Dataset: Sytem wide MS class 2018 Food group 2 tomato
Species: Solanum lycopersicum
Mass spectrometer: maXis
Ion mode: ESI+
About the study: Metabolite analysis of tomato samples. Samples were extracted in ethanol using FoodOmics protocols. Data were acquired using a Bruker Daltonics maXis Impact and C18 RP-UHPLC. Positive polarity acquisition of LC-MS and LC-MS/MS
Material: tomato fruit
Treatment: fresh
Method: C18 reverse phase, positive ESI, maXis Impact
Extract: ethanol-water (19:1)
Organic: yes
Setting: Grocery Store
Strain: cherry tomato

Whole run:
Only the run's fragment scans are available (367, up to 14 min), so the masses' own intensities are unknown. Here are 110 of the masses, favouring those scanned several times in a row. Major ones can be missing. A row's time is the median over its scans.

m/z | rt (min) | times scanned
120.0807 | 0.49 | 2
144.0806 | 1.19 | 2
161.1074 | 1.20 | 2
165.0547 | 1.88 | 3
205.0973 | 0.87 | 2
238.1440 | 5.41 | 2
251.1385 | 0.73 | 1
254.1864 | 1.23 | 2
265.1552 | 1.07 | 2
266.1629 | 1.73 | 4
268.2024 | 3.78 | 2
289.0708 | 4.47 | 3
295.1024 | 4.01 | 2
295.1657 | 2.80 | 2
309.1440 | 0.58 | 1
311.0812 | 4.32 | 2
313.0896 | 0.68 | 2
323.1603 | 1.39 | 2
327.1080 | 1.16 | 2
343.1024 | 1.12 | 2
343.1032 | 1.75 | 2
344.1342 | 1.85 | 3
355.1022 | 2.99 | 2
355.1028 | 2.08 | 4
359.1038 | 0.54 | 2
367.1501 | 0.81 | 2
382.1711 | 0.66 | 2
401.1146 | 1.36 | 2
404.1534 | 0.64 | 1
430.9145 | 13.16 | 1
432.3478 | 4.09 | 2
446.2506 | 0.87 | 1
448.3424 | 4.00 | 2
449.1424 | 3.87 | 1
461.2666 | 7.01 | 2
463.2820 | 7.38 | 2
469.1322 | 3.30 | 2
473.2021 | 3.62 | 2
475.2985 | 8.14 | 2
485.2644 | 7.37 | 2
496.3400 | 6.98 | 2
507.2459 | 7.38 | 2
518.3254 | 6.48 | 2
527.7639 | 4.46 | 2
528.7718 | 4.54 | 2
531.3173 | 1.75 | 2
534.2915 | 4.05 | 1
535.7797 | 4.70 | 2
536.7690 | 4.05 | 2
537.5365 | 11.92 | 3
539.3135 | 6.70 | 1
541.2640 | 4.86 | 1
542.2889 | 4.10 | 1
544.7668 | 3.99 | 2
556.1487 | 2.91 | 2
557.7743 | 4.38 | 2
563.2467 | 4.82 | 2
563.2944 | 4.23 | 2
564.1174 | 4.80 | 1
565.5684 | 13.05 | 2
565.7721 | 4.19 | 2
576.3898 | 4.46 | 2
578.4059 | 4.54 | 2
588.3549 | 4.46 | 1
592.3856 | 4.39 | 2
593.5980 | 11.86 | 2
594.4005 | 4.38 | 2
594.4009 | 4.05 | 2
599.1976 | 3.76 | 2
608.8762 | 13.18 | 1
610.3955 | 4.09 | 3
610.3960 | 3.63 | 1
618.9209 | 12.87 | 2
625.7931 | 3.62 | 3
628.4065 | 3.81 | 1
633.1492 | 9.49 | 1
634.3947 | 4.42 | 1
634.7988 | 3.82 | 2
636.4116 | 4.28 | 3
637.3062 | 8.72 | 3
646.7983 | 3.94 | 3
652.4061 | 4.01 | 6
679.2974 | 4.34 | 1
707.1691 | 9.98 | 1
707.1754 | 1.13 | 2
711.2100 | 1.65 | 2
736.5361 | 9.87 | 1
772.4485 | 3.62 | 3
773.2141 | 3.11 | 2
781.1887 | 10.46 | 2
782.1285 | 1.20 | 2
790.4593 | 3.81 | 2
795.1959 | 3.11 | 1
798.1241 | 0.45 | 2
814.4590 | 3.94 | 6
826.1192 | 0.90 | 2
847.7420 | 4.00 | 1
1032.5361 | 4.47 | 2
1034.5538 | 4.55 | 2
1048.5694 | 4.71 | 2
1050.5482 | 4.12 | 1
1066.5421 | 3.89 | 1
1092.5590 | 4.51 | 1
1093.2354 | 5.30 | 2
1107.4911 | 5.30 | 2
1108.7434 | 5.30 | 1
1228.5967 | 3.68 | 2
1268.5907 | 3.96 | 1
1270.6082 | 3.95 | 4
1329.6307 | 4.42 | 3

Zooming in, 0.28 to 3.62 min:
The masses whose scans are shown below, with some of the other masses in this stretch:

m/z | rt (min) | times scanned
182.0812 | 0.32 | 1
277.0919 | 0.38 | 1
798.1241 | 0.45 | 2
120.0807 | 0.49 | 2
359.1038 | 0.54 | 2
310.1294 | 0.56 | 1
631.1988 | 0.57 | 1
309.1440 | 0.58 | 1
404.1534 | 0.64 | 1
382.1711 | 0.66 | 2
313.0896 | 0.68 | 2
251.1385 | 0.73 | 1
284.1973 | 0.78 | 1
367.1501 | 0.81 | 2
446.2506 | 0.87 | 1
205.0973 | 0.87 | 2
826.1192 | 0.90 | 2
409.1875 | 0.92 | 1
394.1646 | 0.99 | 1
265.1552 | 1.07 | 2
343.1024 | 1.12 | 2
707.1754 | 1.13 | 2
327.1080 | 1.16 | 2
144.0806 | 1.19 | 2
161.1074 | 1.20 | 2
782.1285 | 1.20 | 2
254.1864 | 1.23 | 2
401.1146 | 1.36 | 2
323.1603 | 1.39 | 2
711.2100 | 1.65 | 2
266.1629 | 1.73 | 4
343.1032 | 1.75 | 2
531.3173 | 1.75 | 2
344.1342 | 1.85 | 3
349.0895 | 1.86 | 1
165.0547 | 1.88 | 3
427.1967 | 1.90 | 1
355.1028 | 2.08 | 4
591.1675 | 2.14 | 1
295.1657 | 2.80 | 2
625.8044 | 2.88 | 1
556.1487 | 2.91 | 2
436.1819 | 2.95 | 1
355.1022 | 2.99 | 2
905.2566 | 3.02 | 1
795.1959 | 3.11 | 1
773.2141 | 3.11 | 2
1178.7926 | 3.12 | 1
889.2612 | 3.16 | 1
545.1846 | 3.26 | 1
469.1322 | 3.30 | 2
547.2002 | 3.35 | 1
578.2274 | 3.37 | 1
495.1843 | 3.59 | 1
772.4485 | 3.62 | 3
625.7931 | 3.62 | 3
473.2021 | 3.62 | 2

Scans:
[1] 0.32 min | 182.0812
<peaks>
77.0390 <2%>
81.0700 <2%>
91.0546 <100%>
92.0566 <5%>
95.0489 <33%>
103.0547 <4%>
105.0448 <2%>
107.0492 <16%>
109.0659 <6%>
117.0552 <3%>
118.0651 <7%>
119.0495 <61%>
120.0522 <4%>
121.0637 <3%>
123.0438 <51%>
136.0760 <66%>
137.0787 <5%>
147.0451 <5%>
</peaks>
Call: [M+H]+, C9H11NO3, NC(Cc1ccc(O)cc1)C(=O)O, Tyrosine [level 2].
Fragment ions:
  136.0760 = C8H10NO+ tyrosine immonium
  123.0438 = C7H7O2+
  119.0495 = C8H7O+
  118.0651 = C8H8N+
  117.0552 = C5H9O3+
  107.0492 = C7H7O+ hydroxybenzyl
  103.0547 = C8H7+
  95.0489 = C6H7O+ (piece *c1ccc(O)cc1)
  91.0546 = C7H7+ benzyl/tropylium
  81.0700 = C6H9+
  77.0390 = C6H5+ phenyl

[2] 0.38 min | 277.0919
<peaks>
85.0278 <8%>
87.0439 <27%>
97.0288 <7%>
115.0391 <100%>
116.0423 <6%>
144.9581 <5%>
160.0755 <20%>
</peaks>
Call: Ion formula probably C11H17O8+.
Fragment ions:
  115.0391 = C5H7O3+
  97.0288 = C5H5O2+
  87.0439 = C4H7O2+
  85.0278 = C4H5O2+

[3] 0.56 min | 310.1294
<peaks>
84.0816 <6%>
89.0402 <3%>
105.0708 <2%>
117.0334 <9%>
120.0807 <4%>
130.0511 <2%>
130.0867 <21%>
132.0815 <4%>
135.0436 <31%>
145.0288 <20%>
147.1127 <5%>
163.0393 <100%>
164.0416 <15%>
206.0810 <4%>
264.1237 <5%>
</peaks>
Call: Likely formula C15H19NO6 ([M+H]+, ion C15H20NO6+).
Fragment ions:
  264.1237 = C14H18NO4+
  206.0810 = C11H12NO3+
  163.0393 = C9H7O3+
  145.0288 = C9H5O2+
  135.0436 = C8H7O2+
  130.0867 = C6H12NO2+
  120.0807 = C8H10N+
  117.0334 = C8H5O+
  84.0816 = C5H10N+

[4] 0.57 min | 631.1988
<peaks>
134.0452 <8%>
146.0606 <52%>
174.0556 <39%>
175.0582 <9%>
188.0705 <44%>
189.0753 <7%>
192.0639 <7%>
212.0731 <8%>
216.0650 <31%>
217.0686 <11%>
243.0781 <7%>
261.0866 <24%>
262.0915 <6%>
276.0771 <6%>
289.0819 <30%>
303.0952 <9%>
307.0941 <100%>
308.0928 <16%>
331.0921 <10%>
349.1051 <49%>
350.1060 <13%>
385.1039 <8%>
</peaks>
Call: Likely formula C26H34N2O16 ([M+H]+, ion C26H35N2O16+).
Fragment ions:
  331.0921 = C16H15N2O6+
  308.0928 = C18H14NO4+
  289.0819 = C14H13N2O5+
  261.0866 = C13H13N2O4+
  216.0650 = C12H10NO3+
  188.0705 = C11H10NO2+
  174.0556 = C10H8NO2+
  146.0606 = C9H8NO+
  134.0452 = C4H8NO4+
Possible structures for C26H34N2O16 [M+H]+ (probability):
  O=C(O)CC(NC(=O)CC1C(=O)N(C2OC(CO)C(OC3OC(CO)C(O)C(O)C3O)C(O)C2O)c2ccccc21)C(=O)O (10%)
  O=C(O)CC(NC(=O)Cc1cn(C2OC(CO)C(O)C(O)C2OC2OC(CO)C(O)C(O)C2O)c2cccc(O)c12)C(=O)O (in silico) (3%)
  none of these (87%)

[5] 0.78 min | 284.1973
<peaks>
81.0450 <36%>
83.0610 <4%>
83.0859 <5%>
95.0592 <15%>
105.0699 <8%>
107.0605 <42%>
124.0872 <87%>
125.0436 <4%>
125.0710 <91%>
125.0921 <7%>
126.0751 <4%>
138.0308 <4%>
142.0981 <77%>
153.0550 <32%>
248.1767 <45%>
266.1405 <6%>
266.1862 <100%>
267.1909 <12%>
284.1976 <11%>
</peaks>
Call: Likely formula C14H25N3O3 ([M+H]+, ion C14H26N3O3+).
Fragment ions:
  284.1976 = C14H26N3O3+ precursor
  266.1862 = C14H24N3O2+
  153.0550 = C8H9O3+
  142.0981 = C6H12N3O+
  125.0710 = C6H9N2O+
  124.0872 = C6H10N3+
  107.0605 = C6H7N2+
  105.0699 = C8H9+
  83.0859 = C6H11+
  81.0450 = C4H5N2+
Possible structures for C14H25N3O3 [M+H]+ (probability):
  CCCCCC(O)CC(=O)NC(CO)Cc1cnc[nH]1 (in silico) (7%)
  CCC(O)CCCCC(=O)NC(CO)Cc1cnc[nH]1 (in silico) (3%)
  O=C(CCCCCCCO)NC(CO)Cc1cnc[nH]1 (in silico) (3%)
  none of these (87%)

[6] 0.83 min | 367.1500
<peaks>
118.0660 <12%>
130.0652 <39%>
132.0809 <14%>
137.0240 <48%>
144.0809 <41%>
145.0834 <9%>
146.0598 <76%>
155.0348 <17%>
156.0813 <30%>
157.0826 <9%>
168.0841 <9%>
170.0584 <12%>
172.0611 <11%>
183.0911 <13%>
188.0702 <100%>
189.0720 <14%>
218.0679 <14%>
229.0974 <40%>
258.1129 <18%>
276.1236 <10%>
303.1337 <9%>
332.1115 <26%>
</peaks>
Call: Tentatively 1-beta-D-Glucopyranosyl-L-tryptophan, NC(Cc1cn(C2OC(CO)C(O)C(O)C2O)c2ccccc12)C(=O)O (C17H22N2O7, [M+H]+).
Fragment ions:
  303.1337 = C16H19N2O4+
  276.1236 = C15H18NO4+
  258.1129 = C15H16NO3+
  229.0974 = C13H13N2O2+
  218.0679 = C11H10N2O3+•
  188.0702 = C11H10NO2+
  183.0911 = C12H11N2+
  172.0611 = C7H10NO4+
  156.0813 = C11H10N+
  155.0348 = C7H7O4+
  146.0598 = C9H8NO+
  144.0809 = C10H10N+
  137.0240 = C7H5O3+
  132.0809 = C9H10N+
  130.0652 = C9H8N+
  118.0660 = C8H8N+
Possible structures for C17H22N2O7 [M+H]+ (probability):
  1-beta-D-Glucopyranosyl-L-tryptophan, NC(Cc1cn(C2OC(CO)C(O)C(O)C2O)c2ccccc12)C(=O)O (70%)
  Tryptophan 2-C-mannoside, NC(Cc1c(C2OC(CO)C(O)C(O)C2O)[nH]c2ccccc12)C(=O)O (9%)
  none of these (21%)

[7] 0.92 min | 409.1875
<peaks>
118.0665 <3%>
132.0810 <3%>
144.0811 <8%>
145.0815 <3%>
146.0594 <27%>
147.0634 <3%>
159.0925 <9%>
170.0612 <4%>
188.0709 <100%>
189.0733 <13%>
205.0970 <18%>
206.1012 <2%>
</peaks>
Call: Composition C22H25N4O4+; not identified further. Class: Indoles and derivatives.
Fragment ions:
  205.0970 = C11H13N2O2+
  188.0709 = C11H10NO2+
  159.0925 = C10H11N2+
  146.0594 = C9H8NO+
  144.0811 = C10H10N+

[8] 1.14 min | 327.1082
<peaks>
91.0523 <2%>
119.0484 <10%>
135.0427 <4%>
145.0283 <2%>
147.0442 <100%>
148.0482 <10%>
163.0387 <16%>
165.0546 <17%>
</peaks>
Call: Likely Coumaroyl Hexoside, O=C(C=Cc1ccc(O)cc1)OC1OC(CO)C(O)C(O)C1O or a close isomer (C15H18O8, [M+H]+). Class: Cinnamic acids and derivatives.
Fragment ions:
  165.0546 = C9H9O3+
  163.0387 = C9H7O3+
  147.0442 = C9H7O2+
  119.0484 = C8H7O+
Possible structures for C15H18O8 [M+H]+ (probability):
  Coumaroyl Hexoside, O=C(C=Cc1ccc(O)cc1)OC1OC(CO)C(O)C(O)C1O (32%)
  O=C(O)C=Cc1ccc(OC2OC(CO)C(O)C(O)C2O)cc1 (7%)
  O=C(C=Cc1ccccc1O)OC1OC(CO)C(O)C(O)C1O (4%)
  O=C(C=Cc1ccc(O)cc1)OCC1OC(O)C(O)C(O)C1O (3%)
  O=c1ccc2c(o1)CC(OC1OC(CO)C(O)C(O)C1O)C=C2 (3%)
  none of these (51%)

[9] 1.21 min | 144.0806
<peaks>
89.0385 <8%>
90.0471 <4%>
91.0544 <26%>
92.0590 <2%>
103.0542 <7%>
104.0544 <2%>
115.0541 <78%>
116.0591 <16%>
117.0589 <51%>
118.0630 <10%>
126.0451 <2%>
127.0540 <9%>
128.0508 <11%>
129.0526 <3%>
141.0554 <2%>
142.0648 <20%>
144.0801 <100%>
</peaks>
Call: Composition C10H10N+; not identified further.
Fragment ions:
  144.0801 = C10H10N+ precursor
  127.0540 = C10H7+
  115.0541 = C9H7+
  103.0542 = C8H7+
  91.0544 = C7H7+
  89.0385 = C7H5+

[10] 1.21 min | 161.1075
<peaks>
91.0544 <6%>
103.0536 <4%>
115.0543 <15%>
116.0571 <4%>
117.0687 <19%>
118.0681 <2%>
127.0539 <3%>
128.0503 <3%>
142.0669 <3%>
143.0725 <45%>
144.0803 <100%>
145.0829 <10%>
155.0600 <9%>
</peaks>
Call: [M+H]+ of C10H12N2, probably Tryptamine, NCCc1c[nH]c2ccccc12.
Fragment ions:
  144.0803 = C10H10N+
  143.0725 = C10H9N+•
  115.0543 = C9H7+
  91.0544 = C7H7+
Possible structures for C10H12N2 [M+H]+ (probability):
  Tryptamine, NCCc1c[nH]c2ccccc12 (83%)
  none of these (17%)

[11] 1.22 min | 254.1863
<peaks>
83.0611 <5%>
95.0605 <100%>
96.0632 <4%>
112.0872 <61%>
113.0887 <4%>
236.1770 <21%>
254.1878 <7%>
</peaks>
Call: Likely formula C13H23N3O2 ([M+H]+, ion C13H24N3O2+). Class: Fatty Acyls.
Fragment ions:
  254.1878 = C13H24N3O2+ precursor
  112.0872 = C5H10N3+
  95.0605 = C5H7N2+
  83.0611 = C4H7N2+
Possible structures for C13H23N3O2 [M+H]+ (probability):
  CCCCCC(O)CC(=O)NCCc1cnc[nH]1 (in silico) (13%)
  none of these (87%)

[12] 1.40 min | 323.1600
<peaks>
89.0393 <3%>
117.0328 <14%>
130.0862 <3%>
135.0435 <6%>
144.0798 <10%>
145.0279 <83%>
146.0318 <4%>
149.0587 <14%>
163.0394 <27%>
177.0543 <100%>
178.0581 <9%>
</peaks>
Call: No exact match. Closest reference: Feruloylputrescine, COc1cc(C=CC(=O)NCCCCN)ccc1O ([M+H]+ 265.1547), shifted by +58.0055 (+C2H2O2). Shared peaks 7, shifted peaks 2. Ion C16H23N2O5+, neutral C16H22N2O5. The scaffold is a hypothesis.
Fragment ions:
  177.0543 = C10H9O3+
  163.0394 = C9H7O3+
  145.0279 = C9H5O2+
  135.0435 = C8H7O2+
  130.0862 = C6H12NO2+
  117.0328 = C8H5O+
  89.0393 = C7H5+

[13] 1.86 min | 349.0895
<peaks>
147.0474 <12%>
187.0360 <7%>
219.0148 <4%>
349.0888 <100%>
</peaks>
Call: Composition C15H18NaO8+; not identified further. This ion alone may not settle the call.

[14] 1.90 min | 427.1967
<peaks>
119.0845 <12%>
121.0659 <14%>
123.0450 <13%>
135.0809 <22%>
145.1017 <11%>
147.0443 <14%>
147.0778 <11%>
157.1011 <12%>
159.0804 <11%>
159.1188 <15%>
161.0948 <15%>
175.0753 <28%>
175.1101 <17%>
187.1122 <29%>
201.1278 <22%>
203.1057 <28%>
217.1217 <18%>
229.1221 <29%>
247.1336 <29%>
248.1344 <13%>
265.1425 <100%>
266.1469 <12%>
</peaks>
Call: Composition C21H31O9+; not identified further.
Fragment ions:
  265.1425 = C15H21O4+
  247.1336 = C15H19O3+
  229.1221 = C15H17O2+
  217.1217 = C14H17O2+
  203.1057 = C13H15O2+
  201.1278 = C14H17O+
  187.1122 = C13H15O+
  175.0753 = C11H11O2+
  159.0804 = C11H11O+
  157.1011 = C12H13+
  147.0443 = C9H7O2+
  145.1017 = C11H13+
  135.0809 = C9H11O+

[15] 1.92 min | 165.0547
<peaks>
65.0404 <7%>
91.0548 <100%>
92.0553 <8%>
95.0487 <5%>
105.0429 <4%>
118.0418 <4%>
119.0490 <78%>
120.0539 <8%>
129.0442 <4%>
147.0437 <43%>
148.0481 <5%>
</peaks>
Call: Composition C9H9O3+; not identified further.
Fragment ions:
  147.0437 = C9H7O2+
  119.0490 = C8H7O+
  95.0487 = C6H7O+
  91.0548 = C7H7+

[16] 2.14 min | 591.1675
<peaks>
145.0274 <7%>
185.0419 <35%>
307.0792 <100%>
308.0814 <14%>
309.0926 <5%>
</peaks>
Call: Composition C26H32NaO14+; not identified further.
Fragment ions:
  307.0792 = C13H16NaO7+
  185.0419 = C6H10NaO5+

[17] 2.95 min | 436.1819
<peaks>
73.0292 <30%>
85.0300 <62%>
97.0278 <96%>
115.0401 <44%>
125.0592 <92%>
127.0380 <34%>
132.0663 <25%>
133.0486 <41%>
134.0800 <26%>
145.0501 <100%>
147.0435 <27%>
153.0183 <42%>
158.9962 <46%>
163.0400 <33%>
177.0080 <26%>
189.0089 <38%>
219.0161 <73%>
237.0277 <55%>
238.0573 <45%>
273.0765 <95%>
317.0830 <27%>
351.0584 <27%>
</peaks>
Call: Ion formula probably C18H30NO11+.
Fragment ions:
  273.0765 = C15H13O5+
  237.0277 = C10H7NO6+•
  153.0183 = C7H5O4+
  147.0435 = C9H7O2+
  145.0501 = C6H9O4+
  133.0486 = C5H9O4+
  127.0380 = C6H7O3+
  125.0592 = C7H9O2+
  97.0278 = C5H5O2+
  73.0292 = C3H5O2+

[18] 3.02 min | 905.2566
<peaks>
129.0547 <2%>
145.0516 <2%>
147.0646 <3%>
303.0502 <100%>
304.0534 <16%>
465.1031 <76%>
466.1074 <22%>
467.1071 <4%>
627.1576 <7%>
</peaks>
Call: Likely formula C38H48O25 ([M+H]+, ion C38H49O25+).
Fragment ions:
  627.1576 = C27H31O17+
  465.1031 = C21H21O12+
  303.0502 = C15H11O7+

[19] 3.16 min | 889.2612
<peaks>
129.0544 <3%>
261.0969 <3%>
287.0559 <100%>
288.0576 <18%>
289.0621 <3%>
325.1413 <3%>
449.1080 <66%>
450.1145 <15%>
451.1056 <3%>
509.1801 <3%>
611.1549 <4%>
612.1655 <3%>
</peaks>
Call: [M+H]+ of C38H48O24; a weak lead is CC1OC(OCC2OC(Oc3c(-c4ccc(O)cc4)oc4cc(OC5OC(CO)C(O)C(O)C5O)cc(O)c4c3=O)C(OC3OCC(O)C(O)C3O)C(O)C2O)C(O)C(O)C1O or something close to it.
Fragment ions:
  450.1145 = C21H22O11+•
  449.1080 = C21H21O11+
  287.0559 = C15H11O6+

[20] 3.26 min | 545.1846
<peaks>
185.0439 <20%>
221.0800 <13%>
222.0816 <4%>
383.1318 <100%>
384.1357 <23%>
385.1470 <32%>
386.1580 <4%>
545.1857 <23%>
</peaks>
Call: Likely formula C22H34O14 ([M+Na]+, ion C22H34NaO14+).
Fragment ions:
  545.1857 = C22H34NaO14+ precursor
  385.1470 = C16H26NaO9+
  383.1318 = C16H24NaO9+
  221.0800 = C12H13O4+
  185.0439 = C8H9O5+

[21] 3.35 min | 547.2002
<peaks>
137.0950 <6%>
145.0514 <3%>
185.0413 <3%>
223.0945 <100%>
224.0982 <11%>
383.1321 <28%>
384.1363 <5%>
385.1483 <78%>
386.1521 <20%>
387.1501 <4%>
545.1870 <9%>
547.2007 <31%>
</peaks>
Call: Likely formula C22H36O14 ([M+Na]+, ion C22H36NaO14+).
Fragment ions:
  547.2007 = C22H36NaO14+ precursor
  383.1321 = C16H24NaO9+
  223.0945 = C10H16NaO4+

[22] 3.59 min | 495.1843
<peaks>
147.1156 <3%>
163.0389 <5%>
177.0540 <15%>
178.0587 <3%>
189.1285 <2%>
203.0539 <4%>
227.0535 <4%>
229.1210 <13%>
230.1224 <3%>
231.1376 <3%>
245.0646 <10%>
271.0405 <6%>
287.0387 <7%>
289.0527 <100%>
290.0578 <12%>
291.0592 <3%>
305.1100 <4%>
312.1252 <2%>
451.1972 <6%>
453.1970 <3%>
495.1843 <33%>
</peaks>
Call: Likely formula C22H32O11 ([M+Na]+, ion C22H32NaO11+).
Fragment ions:
  495.1843 = C22H32NaO11+ precursor
  289.0527 = C9H14NaO9+
  287.0387 = C11H11O9+
  245.0646 = C10H13O7+
  177.0540 = C10H9O3+
  163.0389 = C9H7O3+

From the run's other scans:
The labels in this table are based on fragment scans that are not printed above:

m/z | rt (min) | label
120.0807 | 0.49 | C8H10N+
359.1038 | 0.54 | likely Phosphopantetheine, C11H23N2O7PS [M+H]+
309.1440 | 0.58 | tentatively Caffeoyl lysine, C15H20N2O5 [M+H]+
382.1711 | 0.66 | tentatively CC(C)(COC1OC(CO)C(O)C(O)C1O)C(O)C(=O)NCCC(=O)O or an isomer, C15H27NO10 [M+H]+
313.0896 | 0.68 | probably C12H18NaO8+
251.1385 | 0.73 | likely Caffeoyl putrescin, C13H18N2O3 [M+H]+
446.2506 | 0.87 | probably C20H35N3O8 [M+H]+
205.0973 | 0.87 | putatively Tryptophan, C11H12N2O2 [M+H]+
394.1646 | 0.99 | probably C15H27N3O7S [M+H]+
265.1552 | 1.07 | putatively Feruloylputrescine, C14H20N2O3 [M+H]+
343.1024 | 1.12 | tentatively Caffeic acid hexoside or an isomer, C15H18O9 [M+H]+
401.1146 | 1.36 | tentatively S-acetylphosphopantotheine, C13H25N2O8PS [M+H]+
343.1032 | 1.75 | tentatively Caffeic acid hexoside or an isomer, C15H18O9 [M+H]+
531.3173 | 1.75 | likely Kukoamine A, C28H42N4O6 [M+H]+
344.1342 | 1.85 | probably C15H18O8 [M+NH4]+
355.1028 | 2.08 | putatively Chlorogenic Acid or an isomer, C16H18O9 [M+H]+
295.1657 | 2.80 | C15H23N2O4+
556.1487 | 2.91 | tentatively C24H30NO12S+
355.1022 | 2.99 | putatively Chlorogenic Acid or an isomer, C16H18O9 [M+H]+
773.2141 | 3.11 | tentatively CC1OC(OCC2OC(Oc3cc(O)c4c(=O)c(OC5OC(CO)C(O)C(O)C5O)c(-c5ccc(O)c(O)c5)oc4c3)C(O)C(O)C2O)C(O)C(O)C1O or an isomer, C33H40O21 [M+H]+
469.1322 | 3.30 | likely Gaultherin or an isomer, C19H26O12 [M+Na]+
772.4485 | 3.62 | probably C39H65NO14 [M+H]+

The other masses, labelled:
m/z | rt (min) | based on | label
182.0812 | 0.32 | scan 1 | putatively Tyrosine, C9H11NO3 [M+H]+
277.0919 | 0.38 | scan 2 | tentatively C11H17O8+
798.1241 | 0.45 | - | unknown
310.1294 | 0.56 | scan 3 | probably C15H19NO6 [M+H]+
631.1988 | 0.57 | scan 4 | probably C26H34N2O16 [M+H]+
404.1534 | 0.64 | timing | probably [M+Na]+ of the molecule that gives 382.1711 (C15H27NO10)
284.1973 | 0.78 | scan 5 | probably C14H25N3O3 [M+H]+
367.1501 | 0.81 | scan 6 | tentatively 1-beta-D-Glucopyranosyl-L-tryptophan, C17H22N2O7 [M+H]+
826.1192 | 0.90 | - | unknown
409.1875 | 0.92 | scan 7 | C22H25N4O4+
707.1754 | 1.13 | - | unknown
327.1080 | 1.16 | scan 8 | likely Coumaroyl Hexoside or an isomer, C15H18O8 [M+H]+
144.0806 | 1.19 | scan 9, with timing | probably [M+H-NH3]+ of the molecule that gives 161.1074 (likely Tryptamine)
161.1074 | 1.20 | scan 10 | likely Tryptamine, C10H12N2 [M+H]+
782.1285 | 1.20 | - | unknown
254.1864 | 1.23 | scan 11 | probably C13H23N3O2 [M+H]+
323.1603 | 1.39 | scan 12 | probably C16H22N2O5 [M+H]+
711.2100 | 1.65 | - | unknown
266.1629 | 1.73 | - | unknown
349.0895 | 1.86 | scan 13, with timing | probably [M+Na]+ of the molecule that gives 344.1342 (C15H18O8)
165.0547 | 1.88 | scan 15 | C9H9O3+
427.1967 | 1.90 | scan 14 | C21H31O9+
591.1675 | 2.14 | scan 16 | C26H32NaO14+
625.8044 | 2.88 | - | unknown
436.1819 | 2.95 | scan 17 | tentatively C18H30NO11+
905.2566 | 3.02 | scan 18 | probably C38H48O25 [M+H]+
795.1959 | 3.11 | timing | probably [M+Na]+ of the molecule that gives 773.2141 (C33H40O21)
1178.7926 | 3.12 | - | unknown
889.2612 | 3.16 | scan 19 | tentatively CC1OC(OCC2OC(Oc3c(-c4ccc(O)cc4)oc4cc(OC5OC(CO)C(O)C(O)C5O)cc(O)c4c3=O)C(OC3OCC(O)C(O)C3O)C(O)C2O)C(O)C(O)C1O or an isomer, C38H48O24 [M+H]+
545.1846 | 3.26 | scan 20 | probably C22H34O14 [M+Na]+
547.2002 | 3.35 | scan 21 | probably C22H36O14 [M+Na]+
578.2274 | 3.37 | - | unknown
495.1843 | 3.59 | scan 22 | probably C22H32O11 [M+Na]+
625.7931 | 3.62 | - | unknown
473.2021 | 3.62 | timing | probably [M+H]+ of the molecule that gives 495.1843 (C22H32O11)

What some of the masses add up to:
- At 0.66 min, 2 masses probably come from one molecule, tentatively CC(C)(COC1OC(CO)C(O)C(O)C1O)C(O)C(=O)NCCC(=O)O or an isomer (C15H27NO10): 382.1711 [M+H]+ and 404.1534 [M+Na]+.
- At 1.20 min, 2 masses probably come from one molecule, likely Tryptamine (C10H12N2): 161.1074 [M+H]+ and 144.0806 [M+H-NH3]+.
- At 1.85 min, 2 masses probably come from one molecule, C15H18O8: 344.1342 [M+NH4]+ and 349.0895 [M+Na]+.
- At 3.11 min, 2 masses probably come from one molecule, tentatively CC1OC(OCC2OC(Oc3cc(O)c4c(=O)c(OC5OC(CO)C(O)C(O)C5O)c(-c5ccc(O)c(O)c5)oc4c3)C(O)C(O)C2O)C(O)C(O)C1O or an isomer (C33H40O21): 773.2141 [M+H]+ and 795.1959 [M+Na]+.
- At 3.59 min, 2 masses probably come from one molecule, C22H32O11: 495.1843 [M+Na]+ and 473.2021 [M+H]+.